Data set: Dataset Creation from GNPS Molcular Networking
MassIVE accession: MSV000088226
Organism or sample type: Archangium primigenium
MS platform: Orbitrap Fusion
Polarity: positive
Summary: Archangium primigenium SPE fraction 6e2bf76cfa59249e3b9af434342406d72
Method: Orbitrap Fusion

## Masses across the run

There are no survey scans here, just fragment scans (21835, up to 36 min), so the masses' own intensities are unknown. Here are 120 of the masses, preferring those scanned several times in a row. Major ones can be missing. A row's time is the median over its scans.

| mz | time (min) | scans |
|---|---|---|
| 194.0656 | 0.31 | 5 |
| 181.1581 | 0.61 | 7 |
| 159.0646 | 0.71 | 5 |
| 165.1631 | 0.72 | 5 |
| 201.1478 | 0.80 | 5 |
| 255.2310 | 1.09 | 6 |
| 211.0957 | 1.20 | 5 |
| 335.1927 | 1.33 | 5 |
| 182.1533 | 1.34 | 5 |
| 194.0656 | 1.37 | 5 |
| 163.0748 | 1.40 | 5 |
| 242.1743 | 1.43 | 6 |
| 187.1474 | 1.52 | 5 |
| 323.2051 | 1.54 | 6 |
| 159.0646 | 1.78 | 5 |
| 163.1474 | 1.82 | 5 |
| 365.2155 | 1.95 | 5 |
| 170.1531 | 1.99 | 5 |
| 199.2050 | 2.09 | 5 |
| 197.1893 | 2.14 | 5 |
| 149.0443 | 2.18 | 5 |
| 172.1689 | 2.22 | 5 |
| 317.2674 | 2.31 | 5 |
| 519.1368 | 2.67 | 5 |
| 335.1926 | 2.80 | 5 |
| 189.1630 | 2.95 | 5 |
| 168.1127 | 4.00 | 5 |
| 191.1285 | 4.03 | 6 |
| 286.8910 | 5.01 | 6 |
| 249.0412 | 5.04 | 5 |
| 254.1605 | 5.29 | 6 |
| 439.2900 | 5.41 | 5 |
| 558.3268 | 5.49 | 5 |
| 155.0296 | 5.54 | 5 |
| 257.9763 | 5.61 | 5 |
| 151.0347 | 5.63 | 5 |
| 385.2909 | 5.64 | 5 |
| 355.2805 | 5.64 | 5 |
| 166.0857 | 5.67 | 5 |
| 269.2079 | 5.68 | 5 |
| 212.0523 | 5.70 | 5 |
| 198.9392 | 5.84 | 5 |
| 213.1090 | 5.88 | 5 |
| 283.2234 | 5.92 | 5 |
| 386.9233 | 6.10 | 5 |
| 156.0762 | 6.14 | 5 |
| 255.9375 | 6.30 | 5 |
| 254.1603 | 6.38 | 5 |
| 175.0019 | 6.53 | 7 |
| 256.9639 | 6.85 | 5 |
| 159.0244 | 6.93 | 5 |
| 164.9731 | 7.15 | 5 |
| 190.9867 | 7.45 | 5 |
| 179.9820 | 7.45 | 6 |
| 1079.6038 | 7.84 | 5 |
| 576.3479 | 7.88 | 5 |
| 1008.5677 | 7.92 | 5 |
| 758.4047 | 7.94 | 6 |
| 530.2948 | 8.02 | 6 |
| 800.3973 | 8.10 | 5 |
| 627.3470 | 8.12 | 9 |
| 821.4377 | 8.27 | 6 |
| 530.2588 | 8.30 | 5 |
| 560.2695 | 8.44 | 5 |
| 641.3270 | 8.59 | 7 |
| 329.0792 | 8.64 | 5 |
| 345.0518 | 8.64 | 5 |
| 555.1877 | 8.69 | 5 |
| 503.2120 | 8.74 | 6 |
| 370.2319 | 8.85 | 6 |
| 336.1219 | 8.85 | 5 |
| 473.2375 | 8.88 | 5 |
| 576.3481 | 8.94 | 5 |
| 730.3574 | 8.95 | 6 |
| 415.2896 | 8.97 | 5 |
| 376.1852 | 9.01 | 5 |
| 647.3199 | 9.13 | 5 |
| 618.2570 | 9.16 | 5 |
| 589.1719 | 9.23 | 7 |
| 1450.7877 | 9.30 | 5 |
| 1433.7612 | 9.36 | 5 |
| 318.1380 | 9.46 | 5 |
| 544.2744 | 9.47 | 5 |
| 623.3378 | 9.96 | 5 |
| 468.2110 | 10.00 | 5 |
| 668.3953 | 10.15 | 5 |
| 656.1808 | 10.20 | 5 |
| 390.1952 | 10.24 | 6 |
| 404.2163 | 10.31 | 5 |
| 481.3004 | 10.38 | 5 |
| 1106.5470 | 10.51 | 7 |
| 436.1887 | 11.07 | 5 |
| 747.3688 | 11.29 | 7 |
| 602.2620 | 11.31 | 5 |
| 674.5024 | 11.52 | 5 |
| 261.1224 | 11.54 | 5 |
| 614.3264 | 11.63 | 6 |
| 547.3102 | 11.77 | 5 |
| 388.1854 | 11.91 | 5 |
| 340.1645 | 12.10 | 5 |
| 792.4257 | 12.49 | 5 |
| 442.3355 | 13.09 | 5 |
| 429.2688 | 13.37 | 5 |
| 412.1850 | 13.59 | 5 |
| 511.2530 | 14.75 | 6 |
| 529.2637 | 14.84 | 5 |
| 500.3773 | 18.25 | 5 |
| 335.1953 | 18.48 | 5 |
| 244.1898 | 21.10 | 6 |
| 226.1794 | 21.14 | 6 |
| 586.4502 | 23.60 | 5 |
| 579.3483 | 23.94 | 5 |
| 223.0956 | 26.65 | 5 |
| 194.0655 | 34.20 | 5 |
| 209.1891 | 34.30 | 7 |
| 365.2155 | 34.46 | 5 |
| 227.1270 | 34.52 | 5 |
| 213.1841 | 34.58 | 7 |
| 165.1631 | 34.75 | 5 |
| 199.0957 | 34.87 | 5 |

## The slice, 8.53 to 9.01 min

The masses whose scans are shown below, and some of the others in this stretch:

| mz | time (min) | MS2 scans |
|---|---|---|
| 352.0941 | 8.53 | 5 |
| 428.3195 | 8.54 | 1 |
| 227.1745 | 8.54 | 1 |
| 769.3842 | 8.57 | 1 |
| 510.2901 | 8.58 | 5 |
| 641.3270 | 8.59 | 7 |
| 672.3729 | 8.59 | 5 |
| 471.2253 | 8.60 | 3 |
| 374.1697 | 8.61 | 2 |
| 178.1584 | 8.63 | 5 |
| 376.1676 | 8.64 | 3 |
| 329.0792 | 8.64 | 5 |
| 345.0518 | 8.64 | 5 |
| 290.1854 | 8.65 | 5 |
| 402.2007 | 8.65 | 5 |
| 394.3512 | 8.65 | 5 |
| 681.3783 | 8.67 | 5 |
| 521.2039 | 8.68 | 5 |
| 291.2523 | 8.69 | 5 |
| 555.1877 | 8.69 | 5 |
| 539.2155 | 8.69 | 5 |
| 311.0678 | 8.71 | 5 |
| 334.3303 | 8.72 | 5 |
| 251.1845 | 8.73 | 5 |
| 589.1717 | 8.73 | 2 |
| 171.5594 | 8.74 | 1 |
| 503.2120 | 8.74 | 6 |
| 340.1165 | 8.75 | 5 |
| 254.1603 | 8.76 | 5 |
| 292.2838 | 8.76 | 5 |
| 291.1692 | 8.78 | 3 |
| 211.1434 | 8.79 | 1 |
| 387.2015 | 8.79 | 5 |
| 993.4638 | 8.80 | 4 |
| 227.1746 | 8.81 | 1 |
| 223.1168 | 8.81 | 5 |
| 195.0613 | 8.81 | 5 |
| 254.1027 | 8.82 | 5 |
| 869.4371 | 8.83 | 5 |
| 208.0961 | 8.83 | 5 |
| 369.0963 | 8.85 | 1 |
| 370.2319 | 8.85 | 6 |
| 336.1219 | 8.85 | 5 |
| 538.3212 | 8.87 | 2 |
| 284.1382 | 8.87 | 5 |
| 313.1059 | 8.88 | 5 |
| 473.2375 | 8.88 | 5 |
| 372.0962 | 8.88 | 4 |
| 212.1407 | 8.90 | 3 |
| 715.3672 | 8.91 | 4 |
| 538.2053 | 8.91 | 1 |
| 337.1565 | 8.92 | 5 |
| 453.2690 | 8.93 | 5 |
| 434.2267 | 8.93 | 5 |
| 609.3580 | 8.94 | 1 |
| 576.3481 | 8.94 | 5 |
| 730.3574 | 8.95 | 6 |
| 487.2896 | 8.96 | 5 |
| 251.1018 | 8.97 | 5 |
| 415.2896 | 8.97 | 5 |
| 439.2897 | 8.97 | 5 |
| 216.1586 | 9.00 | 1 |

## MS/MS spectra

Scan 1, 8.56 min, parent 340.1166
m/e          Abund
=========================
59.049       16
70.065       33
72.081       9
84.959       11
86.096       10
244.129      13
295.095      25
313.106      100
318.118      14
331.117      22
Mass differences fit HCN to 313.106, CH3NO to 295.095. Tentative formulas, best first: C19H18NO5+ 0.65. The first would be C19H17NO5 as [M+H]+. If C19H18NO5+: assigned product ions: 313.106 C18H17O5+, 295.095 C18H15O4+, 72.081 C4H10N+, 70.065 C4H8N+, 59.049 C3H7O+.

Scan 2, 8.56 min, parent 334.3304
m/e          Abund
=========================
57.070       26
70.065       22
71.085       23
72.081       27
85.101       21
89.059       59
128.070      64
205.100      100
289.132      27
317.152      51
Tentative composition C19H44NO3+. A better scan would help confirm this.

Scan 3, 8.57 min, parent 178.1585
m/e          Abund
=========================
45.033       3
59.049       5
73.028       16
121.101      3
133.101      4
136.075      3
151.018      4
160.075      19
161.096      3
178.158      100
Likely formula C12H19N ([M+H]+, ion C12H20N+).

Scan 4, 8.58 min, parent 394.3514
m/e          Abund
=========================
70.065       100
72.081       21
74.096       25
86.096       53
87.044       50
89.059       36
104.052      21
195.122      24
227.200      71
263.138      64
Tentative composition C21H48NO5+. This spectrum alone may not be enough to confirm it.
Annotated peaks: 87.044 = C4H7O2+; 195.122 = C8H19O5+

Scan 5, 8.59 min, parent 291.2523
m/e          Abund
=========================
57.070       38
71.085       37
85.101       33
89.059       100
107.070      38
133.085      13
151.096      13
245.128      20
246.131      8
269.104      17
Tentatively 2-[2-(2-decoxyethoxy)ethoxy]ethanol, CCCCCCCCCCOCCOCCOCCO or a related isomer (C16H34O4, [M+H]+).
Annotated peaks: 57.070 = C4H9+; 71.085 = C5H11+; 85.101 = C6H13+; 107.070 = C4H11O3+; 151.096 = C6H15O4+

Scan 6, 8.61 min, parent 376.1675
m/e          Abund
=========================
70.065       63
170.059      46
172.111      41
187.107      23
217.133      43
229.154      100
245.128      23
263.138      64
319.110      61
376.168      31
Level 4: C19H25N3O3S | [M+H]+.
Annotated peaks: 70.065 = C4H8N+; 172.111 = C12H14N+; 187.107 = C8H15N2O3+; 217.133 = C13H17N2O+; 229.154 = C11H21N2O3+; 245.128 = C14H17N2O2+; 263.138 = C14H19N2O3+; 319.110 = C16H19N2O3S+ (loss of C3H7N); 376.168 = C19H26N3O3S+ precursor

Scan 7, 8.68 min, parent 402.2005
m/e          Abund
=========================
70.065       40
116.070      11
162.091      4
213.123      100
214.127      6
Likely formula C21H27N3O5 ([M+H]+, ion C21H28N3O5+).
Annotated peaks: 70.065 = C4H8N+; 116.070 = C5H10NO2+; 162.091 = C10H12NO+; 213.123 = C10H17N2O3+
Possible structures for C21H27N3O5 [M+H]+ (probability): CC(=O)NC(Cc1ccccc1)C(=O)N1CCCC1C(=O)N1CCCC1C(=O)O (in silico): 0.17; CC(NC(=O)Cc1ccccc1)C(=O)N1CCCC1C(=O)N1CCCC1C(=O)O: 0.03; not listed: 0.80

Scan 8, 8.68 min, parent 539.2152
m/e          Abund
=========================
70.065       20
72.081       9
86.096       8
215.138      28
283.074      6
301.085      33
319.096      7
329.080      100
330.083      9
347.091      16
Tentative formulas, best first: C32H31N2O6+ 0.50. The first would be C32H30N2O6 as [M+H]+. If C32H31N2O6+: fragment formulas: 347.091 C21H15O5+, 329.080 C21H13O4+, 319.096 C20H15O4+, 301.085 C20H13O3+, 283.074 C20H11O2+, 215.138 C10H19N2O3+, 86.096 C5H12N+, 72.081 C4H10N+, 70.065 C4H8N+.

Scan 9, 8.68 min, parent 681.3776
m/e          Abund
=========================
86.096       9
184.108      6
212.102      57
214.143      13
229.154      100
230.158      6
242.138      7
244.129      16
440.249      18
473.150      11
Likely formula C32H52N6O10 ([M+H]+, ion C32H53N6O10+).
Annotated peaks: 86.096 = C5H12N+; 184.108 = C8H14N3O2+; 212.102 = C9H14N3O3+; 214.143 = C11H20NO3+; 229.154 = C11H21N2O3+; 242.138 = C12H20NO4+; 244.129 = C10H18N3O4+; 440.249 = C20H34N5O6+

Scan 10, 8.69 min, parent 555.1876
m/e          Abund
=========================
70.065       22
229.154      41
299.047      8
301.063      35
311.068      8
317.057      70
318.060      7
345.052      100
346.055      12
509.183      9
By mass alone: 70.065 C4H8N+. Commonly read as 70.065 (proline immonium), though other structures fit.

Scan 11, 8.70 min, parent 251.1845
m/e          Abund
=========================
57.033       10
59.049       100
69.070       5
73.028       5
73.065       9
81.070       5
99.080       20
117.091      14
Likely formula C12H26O5 ([M+H]+, ion C12H27O5+).
Annotated peaks: 57.033 = C3H5O+; 59.049 = C3H7O+; 69.070 = C5H9+; 73.028 = C3H5O2+; 73.065 = C4H9O+; 81.070 = C6H9+; 99.080 = C6H11O+; 117.091 = C6H13O2+
Possible structures for C12H26O5 [M+H]+ (probability): Tetrapropylene glycol, CC(O)COC(C)COC(C)COC(C)CO: 0.18; CC(O)COC(C)COCC(C)OCC(C)O: 0.10; not listed: 0.72

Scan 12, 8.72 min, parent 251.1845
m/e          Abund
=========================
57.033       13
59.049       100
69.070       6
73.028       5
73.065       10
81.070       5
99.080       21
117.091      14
Likely formula C12H26O5 ([M+H]+, ion C12H27O5+). Likely class: Organooxygen compounds.
Annotated peaks: 57.033 = C3H5O+; 59.049 = C3H7O+; 69.070 = C5H9+; 73.028 = C3H5O2+; 73.065 = C4H9O+; 81.070 = C6H9+; 99.080 = C6H11O+; 117.091 = C6H13O2+
Possible structures for C12H26O5 [M+H]+ (probability): Tetrapropylene glycol, CC(O)COC(C)COC(C)COC(C)CO: 0.18; CC(O)COC(C)COCC(C)OCC(C)O: 0.10; not listed: 0.72

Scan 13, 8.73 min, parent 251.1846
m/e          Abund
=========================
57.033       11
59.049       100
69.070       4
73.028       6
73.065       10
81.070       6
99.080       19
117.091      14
Likely formula C12H26O5 ([M+H]+, ion C12H27O5+). Likely class: Organooxygen compounds.
Annotated peaks: 57.033 = C3H5O+; 59.049 = C3H7O+; 69.070 = C5H9+; 73.028 = C3H5O2+; 73.065 = C4H9O+; 81.070 = C6H9+; 99.080 = C6H11O+; 117.091 = C6H13O2+
Possible structures for C12H26O5 [M+H]+ (probability): Tetrapropylene glycol, CC(O)COC(C)COC(C)COC(C)CO: 0.18; CC(O)COC(C)COCC(C)OCC(C)O: 0.10; not listed: 0.72

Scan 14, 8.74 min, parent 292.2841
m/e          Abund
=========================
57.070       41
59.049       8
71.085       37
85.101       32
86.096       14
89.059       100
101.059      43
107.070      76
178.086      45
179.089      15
Likely formula C16H34O3 ([M+NH4]+, ion C16H38NO3+). Likely class: Organooxygen compounds.
Annotated peaks: 57.070 = C4H9+; 59.049 = C3H7O+; 71.085 = C5H11+; 85.101 = C6H13+; 101.059 = C5H9O2+; 107.070 = C4H11O3+
Possible structures for C16H34O3 [M+NH4]+ (probability): 2-(2-dodecoxyethoxy)ethanol, CCCCCCCCCCCCOCCOCCO: 0.10; not listed: 0.90

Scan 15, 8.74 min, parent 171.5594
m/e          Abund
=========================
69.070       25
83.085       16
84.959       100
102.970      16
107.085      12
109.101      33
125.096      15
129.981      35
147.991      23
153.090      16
Unassigned.

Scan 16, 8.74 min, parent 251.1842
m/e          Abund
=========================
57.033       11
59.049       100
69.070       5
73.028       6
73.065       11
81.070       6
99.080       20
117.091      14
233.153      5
Likely formula C12H26O5 ([M+H]+, ion C12H27O5+).
Annotated peaks: 57.033 = C3H5O+; 59.049 = C3H7O+; 69.070 = C5H9+; 73.028 = C3H5O2+; 73.065 = C4H9O+; 81.070 = C6H9+; 99.080 = C6H11O+; 117.091 = C6H13O2+
Possible structures for C12H26O5 [M+H]+ (probability): Tetrapropylene glycol, CC(O)COC(C)COC(C)COC(C)CO: 0.18; CC(O)COC(C)COCC(C)OCC(C)O: 0.10; not listed: 0.72

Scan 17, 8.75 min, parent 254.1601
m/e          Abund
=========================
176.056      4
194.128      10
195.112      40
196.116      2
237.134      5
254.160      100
Composition C11H20N5O2+; not identified further.
Annotated peaks: 194.128 = C10H16N3O+ (loss of CH4N2O); 195.112 = C10H15N2O2+ (loss of CH5N3); 237.134 = C11H17N4O2+ (loss of NH3); 254.160 = C11H20N5O2+ precursor

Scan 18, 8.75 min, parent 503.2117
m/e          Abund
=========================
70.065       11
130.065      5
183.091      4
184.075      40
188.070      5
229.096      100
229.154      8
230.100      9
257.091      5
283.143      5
By mass alone: 70.065 C4H8N+. Tentative formulas, best first: C24H31N4O8+ 0.33.

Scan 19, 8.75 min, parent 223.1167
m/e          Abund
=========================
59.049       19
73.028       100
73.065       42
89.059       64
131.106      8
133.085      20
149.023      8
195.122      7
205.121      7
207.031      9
Likely formula C9H18O6 ([M+H]+, ion C9H19O6+).
Annotated peaks: 59.049 = C3H7O+; 73.028 = C3H5O2+; 73.065 = C4H9O+; 89.059 = C4H9O2+; 131.106 = C7H15O2+ (loss of C2H4O4); 133.085 = C6H13O3+ (loss of C3H6O3); 195.122 = C8H19O5+ (loss of CO)
Possible structures for C9H18O6 [M+H]+ (probability): 2-[2-[2-(2-hydroxyethoxy)ethoxy]ethoxy]ethyl formate, O=COCCOCCOCCOCCO: 0.50; not listed: 0.50

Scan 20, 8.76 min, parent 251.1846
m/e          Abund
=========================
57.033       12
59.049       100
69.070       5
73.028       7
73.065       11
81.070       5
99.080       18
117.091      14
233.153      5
Likely formula C12H26O5 ([M+H]+, ion C12H27O5+). Likely class: Organooxygen compounds.
Annotated peaks: 57.033 = C3H5O+; 59.049 = C3H7O+; 69.070 = C5H9+; 73.028 = C3H5O2+; 73.065 = C4H9O+; 81.070 = C6H9+; 99.080 = C6H11O+; 117.091 = C6H13O2+
Possible structures for C12H26O5 [M+H]+ (probability): Tetrapropylene glycol, CC(O)COC(C)COC(C)COC(C)CO: 0.18; CC(O)COC(C)COCC(C)OCC(C)O: 0.10; not listed: 0.72

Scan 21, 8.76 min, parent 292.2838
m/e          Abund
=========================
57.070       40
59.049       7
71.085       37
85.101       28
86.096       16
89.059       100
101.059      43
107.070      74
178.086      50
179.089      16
Likely formula C16H34O3 ([M+NH4]+, ion C16H38NO3+). Likely class: Organooxygen compounds.
Annotated peaks: 57.070 = C4H9+; 59.049 = C3H7O+; 71.085 = C5H11+; 85.101 = C6H13+; 101.059 = C5H9O2+; 107.070 = C4H11O3+
Possible structures for C16H34O3 [M+NH4]+ (probability): 2-(2-dodecoxyethoxy)ethanol, CCCCCCCCCCCCOCCOCCO: 0.10; not listed: 0.90

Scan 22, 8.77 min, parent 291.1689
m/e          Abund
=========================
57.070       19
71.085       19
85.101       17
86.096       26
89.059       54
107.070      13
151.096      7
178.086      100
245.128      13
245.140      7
Likely formula C16H22N2O3 ([M+H]+, ion C16H23N2O3+).
Annotated peaks: 57.070 = C4H9+; 71.085 = C5H11+; 85.101 = C6H13+; 86.096 = C5H12N+; 107.070 = C4H11O3+; 178.086 = C10H12NO2+; 245.128 = C14H17N2O2+ (loss of C2H6O)

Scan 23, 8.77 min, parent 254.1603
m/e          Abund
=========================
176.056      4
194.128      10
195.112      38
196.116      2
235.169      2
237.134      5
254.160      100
Likely formula C11H19N5O2 ([M+H]+, ion C11H20N5O2+).
Annotated peaks: 194.128 = C10H16N3O+ (loss of CH4N2O); 195.112 = C10H15N2O2+ (loss of CH5N3); 237.134 = C11H17N4O2+ (loss of NH3); 254.160 = C11H20N5O2+ precursor
Possible structures for C11H19N5O2 [M+H]+ (probability): Verpacamide A, NC(N)=NCCCC1NC(=O)C2CCCN2C1=O: 0.20; not listed: 0.80

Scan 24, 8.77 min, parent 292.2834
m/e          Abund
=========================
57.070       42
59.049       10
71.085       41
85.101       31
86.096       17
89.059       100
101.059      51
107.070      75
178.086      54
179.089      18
Likely formula C16H34O3 ([M+NH4]+, ion C16H38NO3+). Likely class: Organooxygen compounds.
Annotated peaks: 57.070 = C4H9+; 59.049 = C3H7O+; 71.085 = C5H11+; 85.101 = C6H13+; 101.059 = C5H9O2+; 107.070 = C4H11O3+
Possible structures for C16H34O3 [M+NH4]+ (probability): 2-(2-dodecoxyethoxy)ethanol, CCCCCCCCCCCCOCCOCCO: 0.10; not listed: 0.90

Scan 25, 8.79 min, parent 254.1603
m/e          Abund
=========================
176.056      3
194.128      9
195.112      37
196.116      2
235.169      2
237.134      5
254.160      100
Tentative composition C11H20N5O2+.
Annotated peaks: 194.128 = C10H16N3O+ (loss of CH4N2O); 195.112 = C10H15N2O2+ (loss of CH5N3); 237.134 = C11H17N4O2+ (loss of NH3); 254.160 = C11H20N5O2+ precursor
Possible structures for C11H19N5O2 [M+H]+ (probability): Verpacamide A, NC(N)=NCCCC1NC(=O)C2CCCN2C1=O: 0.20; not listed: 0.80

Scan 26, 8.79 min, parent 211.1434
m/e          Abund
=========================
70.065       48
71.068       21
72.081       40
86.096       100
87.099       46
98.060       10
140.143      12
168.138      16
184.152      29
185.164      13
Composition C11H19N2O2+; not identified further. Likely class: Carboxylic acids and derivatives.
Annotated peaks: 70.065 = C4H8N+; 72.081 = C4H10N+; 86.096 = C5H12N+; 98.060 = C5H8NO+; 140.143 = C9H18N+ (loss of C2HNO2); 168.138 = C10H18NO+ (loss of HNCO)
Possible structures for C11H18N2O2 [M+H]+ (probability): Cyclo(proline-leucine), CC(C)CC1NC(=O)C2CCCN2C1=O: 0.22; not listed: 0.78

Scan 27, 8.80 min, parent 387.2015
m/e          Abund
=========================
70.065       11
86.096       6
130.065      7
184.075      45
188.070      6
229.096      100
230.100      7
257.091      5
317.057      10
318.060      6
Tentative formulas, best first: C20H27N4O4+ 0.85. The first would be C20H26N4O4 as [M+H]+. If C20H27N4O4+: assigned ions: 257.091 C14H13N2O3+, 229.096 C13H13N2O2+, 188.070 C11H10NO2+, 184.075 C12H10NO+, 130.065 C9H8N+, 86.096 C5H12N+, 70.065 C4H8N+.

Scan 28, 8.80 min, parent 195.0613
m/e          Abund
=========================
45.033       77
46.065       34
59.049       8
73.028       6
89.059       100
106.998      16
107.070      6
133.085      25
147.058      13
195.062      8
Tentative composition C6H15N2OS2+. This spectrum alone may not be enough to confirm it.
Annotated peaks: 45.033 = C2H5O+; 46.065 = C2H8N+; 59.049 = C3H7O+; 106.998 = C3H7S2+ (loss of C3H8N2O); 147.058 = C5H11N2OS+ (loss of CH4S); 195.062 = C6H15N2OS2+ precursor
Possible structures for C6H14N2OS2 [M+H]+ (probability): CSSCCNC(=O)CCN (in silico): 0.14; not listed: 0.86

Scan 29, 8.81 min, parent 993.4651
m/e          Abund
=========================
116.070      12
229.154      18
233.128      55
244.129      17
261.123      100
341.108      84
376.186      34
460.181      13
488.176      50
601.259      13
By mass alone: 116.070 C5H10NO2+.

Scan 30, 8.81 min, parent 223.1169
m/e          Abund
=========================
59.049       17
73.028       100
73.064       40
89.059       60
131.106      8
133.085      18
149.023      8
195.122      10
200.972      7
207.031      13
Tentatively 2-[2-[2-(2-hydroxyethoxy)ethoxy]ethoxy]ethyl formate, O=COCCOCCOCCOCCO (C9H18O6, [M+H]+).
Annotated peaks: 59.049 = C3H7O+; 73.028 = C3H5O2+; 73.064 = C4H9O+; 89.059 = C4H9O2+; 131.106 = C7H15O2+ (loss of C2H4O4); 133.085 = C6H13O3+ (loss of C3H6O3); 195.122 = C8H19O5+ (loss of CO)
Possible structures for C9H18O6 [M+H]+ (probability): 2-[2-[2-(2-hydroxyethoxy)ethoxy]ethoxy]ethyl formate, O=COCCOCCOCCOCCO: 0.50; not listed: 0.50

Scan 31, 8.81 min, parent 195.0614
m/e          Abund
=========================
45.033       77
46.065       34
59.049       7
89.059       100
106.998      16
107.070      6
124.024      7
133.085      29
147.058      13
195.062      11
Tentative composition C6H15N2OS2+. This spectrum alone may not be enough to confirm it.
Annotated peaks: 45.033 = C2H5O+; 46.065 = C2H8N+; 59.049 = C3H7O+; 106.998 = C3H7S2+ (loss of C3H8N2O); 124.024 = C3H10NS2+ (loss of C3H5NO); 147.058 = C5H11N2OS+ (loss of CH4S); 195.062 = C6H15N2OS2+ precursor
Possible structures for C6H14N2OS2 [M+H]+ (probability): CSSCCNC(=O)CCN (in silico): 0.14; not listed: 0.86

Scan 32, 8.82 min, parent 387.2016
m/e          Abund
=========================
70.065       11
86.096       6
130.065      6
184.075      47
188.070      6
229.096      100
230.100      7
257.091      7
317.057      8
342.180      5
Tentative formulas, best first: C20H27N4O4+ 0.85. The first would be C20H26N4O4 as [M+H]+. If C20H27N4O4+: assigned ions: 342.180 C19H24N3O3+, 257.091 C14H13N2O3+, 229.096 C13H13N2O2+, 188.070 C11H10NO2+, 184.075 C12H10NO+, 130.065 C9H8N+, 86.096 C5H12N+, 70.065 C4H8N+.

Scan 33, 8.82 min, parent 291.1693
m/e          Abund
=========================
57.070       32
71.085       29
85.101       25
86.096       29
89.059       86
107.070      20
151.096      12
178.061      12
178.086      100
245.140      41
Likely formula C16H22N2O3 ([M+H]+, ion C16H23N2O3+).
Annotated peaks: 57.070 = C4H9+; 71.085 = C5H11+; 85.101 = C6H13+; 86.096 = C5H12N+; 107.070 = C4H11O3+; 178.086 = C10H12NO2+; 245.140 = C15H19NO2+•

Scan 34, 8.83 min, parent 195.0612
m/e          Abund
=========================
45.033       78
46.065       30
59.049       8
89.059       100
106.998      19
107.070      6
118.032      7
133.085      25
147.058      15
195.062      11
Tentative composition C6H15N2OS2+. This spectrum alone may not be enough to confirm it.
Annotated peaks: 45.033 = C2H5O+; 46.065 = C2H8N+; 59.049 = C3H7O+; 106.998 = C3H7S2+ (loss of C3H8N2O); 118.032 = C4H8NOS+ (loss of C2H7NS); 147.058 = C5H11N2OS+ (loss of CH4S); 195.062 = C6H15N2OS2+ precursor
Possible structures for C6H14N2OS2 [M+H]+ (probability): CSSCCNC(=O)CCN (in silico): 0.14; not listed: 0.86

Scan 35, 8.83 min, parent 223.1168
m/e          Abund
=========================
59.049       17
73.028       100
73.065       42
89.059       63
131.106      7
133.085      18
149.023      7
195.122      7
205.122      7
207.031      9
Tentatively 2-[2-[2-(2-hydroxyethoxy)ethoxy]ethoxy]ethyl formate, O=COCCOCCOCCOCCO (C9H18O6, [M+H]+).
Annotated peaks: 59.049 = C3H7O+; 73.028 = C3H5O2+; 73.065 = C4H9O+; 89.059 = C4H9O2+; 131.106 = C7H15O2+ (loss of C2H4O4); 133.085 = C6H13O3+ (loss of C3H6O3); 195.122 = C8H19O5+ (loss of CO)
Possible structures for C9H18O6 [M+H]+ (probability): 2-[2-[2-(2-hydroxyethoxy)ethoxy]ethoxy]ethyl formate, O=COCCOCCOCCOCCO: 0.50; not listed: 0.50

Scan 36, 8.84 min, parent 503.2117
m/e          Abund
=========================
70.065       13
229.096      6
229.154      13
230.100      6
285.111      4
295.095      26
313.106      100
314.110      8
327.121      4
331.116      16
By mass alone: 70.065 C4H8N+. Tentative formulas, best first: C24H31N4O8+ 0.19.

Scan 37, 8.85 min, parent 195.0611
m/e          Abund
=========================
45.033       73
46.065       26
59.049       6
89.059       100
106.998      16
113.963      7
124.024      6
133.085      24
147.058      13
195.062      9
Tentative composition C6H15N2OS2+. This spectrum alone may not be enough to confirm it.
Annotated peaks: 45.033 = C2H5O+; 46.065 = C2H8N+; 59.049 = C3H7O+; 106.998 = C3H7S2+ (loss of C3H8N2O); 124.024 = C3H10NS2+ (loss of C3H5NO); 147.058 = C5H11N2OS+ (loss of CH4S); 195.062 = C6H15N2OS2+ precursor
Possible structures for C6H14N2OS2 [M+H]+ (probability): CSSCCNC(=O)CCN (in silico): 0.14; not listed: 0.86

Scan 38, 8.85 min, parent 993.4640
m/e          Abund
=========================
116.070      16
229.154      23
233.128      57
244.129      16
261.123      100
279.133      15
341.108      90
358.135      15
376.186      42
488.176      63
By mass alone: 116.070 C5H10NO2+.

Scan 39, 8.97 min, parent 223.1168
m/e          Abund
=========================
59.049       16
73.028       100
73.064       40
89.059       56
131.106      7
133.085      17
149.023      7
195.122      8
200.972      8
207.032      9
Tentatively 2-[2-[2-(2-hydroxyethoxy)ethoxy]ethoxy]ethyl formate, O=COCCOCCOCCOCCO (C9H18O6, [M+H]+).
Annotated peaks: 59.049 = C3H7O+; 73.028 = C3H5O2+; 73.064 = C4H9O+; 89.059 = C4H9O2+; 131.106 = C7H15O2+ (loss of C2H4O4); 133.085 = C6H13O3+ (loss of C3H6O3); 195.122 = C8H19O5+ (loss of CO)
Possible structures for C9H18O6 [M+H]+ (probability): 2-[2-[2-(2-hydroxyethoxy)ethoxy]ethoxy]ethyl formate, O=COCCOCCOCCOCCO: 0.50; not listed: 0.50

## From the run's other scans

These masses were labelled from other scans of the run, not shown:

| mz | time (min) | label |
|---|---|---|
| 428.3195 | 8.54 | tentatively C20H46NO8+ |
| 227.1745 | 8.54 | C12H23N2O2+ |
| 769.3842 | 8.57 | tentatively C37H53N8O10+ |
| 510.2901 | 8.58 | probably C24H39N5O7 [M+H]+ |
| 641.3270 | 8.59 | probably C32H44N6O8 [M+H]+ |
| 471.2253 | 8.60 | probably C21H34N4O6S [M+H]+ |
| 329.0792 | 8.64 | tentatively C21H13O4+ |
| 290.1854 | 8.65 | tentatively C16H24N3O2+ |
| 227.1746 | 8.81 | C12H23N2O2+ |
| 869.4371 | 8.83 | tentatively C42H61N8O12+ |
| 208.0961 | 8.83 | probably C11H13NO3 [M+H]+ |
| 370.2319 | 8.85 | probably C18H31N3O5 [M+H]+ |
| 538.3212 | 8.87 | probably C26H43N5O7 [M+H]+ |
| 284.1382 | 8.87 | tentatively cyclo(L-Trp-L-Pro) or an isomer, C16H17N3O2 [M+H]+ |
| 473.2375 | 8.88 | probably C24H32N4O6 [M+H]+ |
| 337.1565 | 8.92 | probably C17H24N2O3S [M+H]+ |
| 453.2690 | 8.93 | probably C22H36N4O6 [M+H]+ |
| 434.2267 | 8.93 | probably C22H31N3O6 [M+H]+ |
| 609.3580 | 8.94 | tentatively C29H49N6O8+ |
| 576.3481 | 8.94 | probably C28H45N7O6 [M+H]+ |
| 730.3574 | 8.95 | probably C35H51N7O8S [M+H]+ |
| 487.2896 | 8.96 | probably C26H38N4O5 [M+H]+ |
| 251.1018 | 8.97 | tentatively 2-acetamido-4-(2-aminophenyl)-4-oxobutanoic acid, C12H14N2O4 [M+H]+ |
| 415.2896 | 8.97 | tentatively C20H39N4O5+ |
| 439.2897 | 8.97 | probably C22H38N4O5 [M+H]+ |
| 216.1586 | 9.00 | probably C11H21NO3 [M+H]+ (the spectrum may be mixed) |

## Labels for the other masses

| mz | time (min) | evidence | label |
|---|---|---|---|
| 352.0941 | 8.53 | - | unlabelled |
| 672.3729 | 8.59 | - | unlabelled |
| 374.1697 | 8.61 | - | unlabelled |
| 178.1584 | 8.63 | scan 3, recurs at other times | probably C12H19N [M+H]+ (perhaps background, or a peak's tail) |
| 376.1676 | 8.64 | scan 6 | probably C19H25N3O3S [M+H]+ |
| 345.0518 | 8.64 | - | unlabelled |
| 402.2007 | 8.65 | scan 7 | probably C21H27N3O5 [M+H]+ |
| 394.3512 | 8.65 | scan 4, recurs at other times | tentatively C21H48NO5+ (perhaps background, or a peak's tail) |
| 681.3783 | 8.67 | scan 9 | probably C32H52N6O10 [M+H]+ |
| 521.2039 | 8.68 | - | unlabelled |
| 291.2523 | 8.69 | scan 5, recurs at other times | tentatively 2-[2-(2-decoxyethoxy)ethoxy]ethanol or an isomer, C16H34O4 [M+H]+, usually a lab contaminant (perhaps background, or a peak's tail) |
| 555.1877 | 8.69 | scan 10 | unlabelled |
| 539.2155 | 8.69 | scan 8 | unlabelled |
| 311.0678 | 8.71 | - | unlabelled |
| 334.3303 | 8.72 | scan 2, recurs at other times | tentatively C19H44NO3+ (perhaps background, or a peak's tail) |
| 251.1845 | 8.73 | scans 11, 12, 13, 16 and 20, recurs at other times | probably C12H26O5 [M+H]+ (perhaps background, or a peak's tail) |
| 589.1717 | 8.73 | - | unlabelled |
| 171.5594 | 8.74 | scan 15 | unlabelled |
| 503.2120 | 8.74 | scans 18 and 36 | unlabelled |
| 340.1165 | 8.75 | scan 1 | unlabelled |
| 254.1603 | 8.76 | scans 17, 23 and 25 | probably C11H19N5O2 [M+H]+ |
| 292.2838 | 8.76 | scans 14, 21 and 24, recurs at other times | probably C16H34O3 [M+NH4]+ (perhaps background, or a peak's tail) |
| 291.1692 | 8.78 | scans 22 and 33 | probably C16H22N2O3 [M+H]+ |
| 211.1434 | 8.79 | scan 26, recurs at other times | C11H19N2O2+ (perhaps background, or a peak's tail) |
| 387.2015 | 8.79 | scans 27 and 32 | unlabelled |
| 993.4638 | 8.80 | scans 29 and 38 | unlabelled |
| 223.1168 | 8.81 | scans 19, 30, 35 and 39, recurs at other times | tentatively 2-[2-[2-(2-hydroxyethoxy)ethoxy]ethoxy]ethyl formate, C9H18O6 [M+H]+, usually a lab contaminant (perhaps background, or a peak's tail) |
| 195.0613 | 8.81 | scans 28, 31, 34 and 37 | tentatively C6H15N2OS2+ |
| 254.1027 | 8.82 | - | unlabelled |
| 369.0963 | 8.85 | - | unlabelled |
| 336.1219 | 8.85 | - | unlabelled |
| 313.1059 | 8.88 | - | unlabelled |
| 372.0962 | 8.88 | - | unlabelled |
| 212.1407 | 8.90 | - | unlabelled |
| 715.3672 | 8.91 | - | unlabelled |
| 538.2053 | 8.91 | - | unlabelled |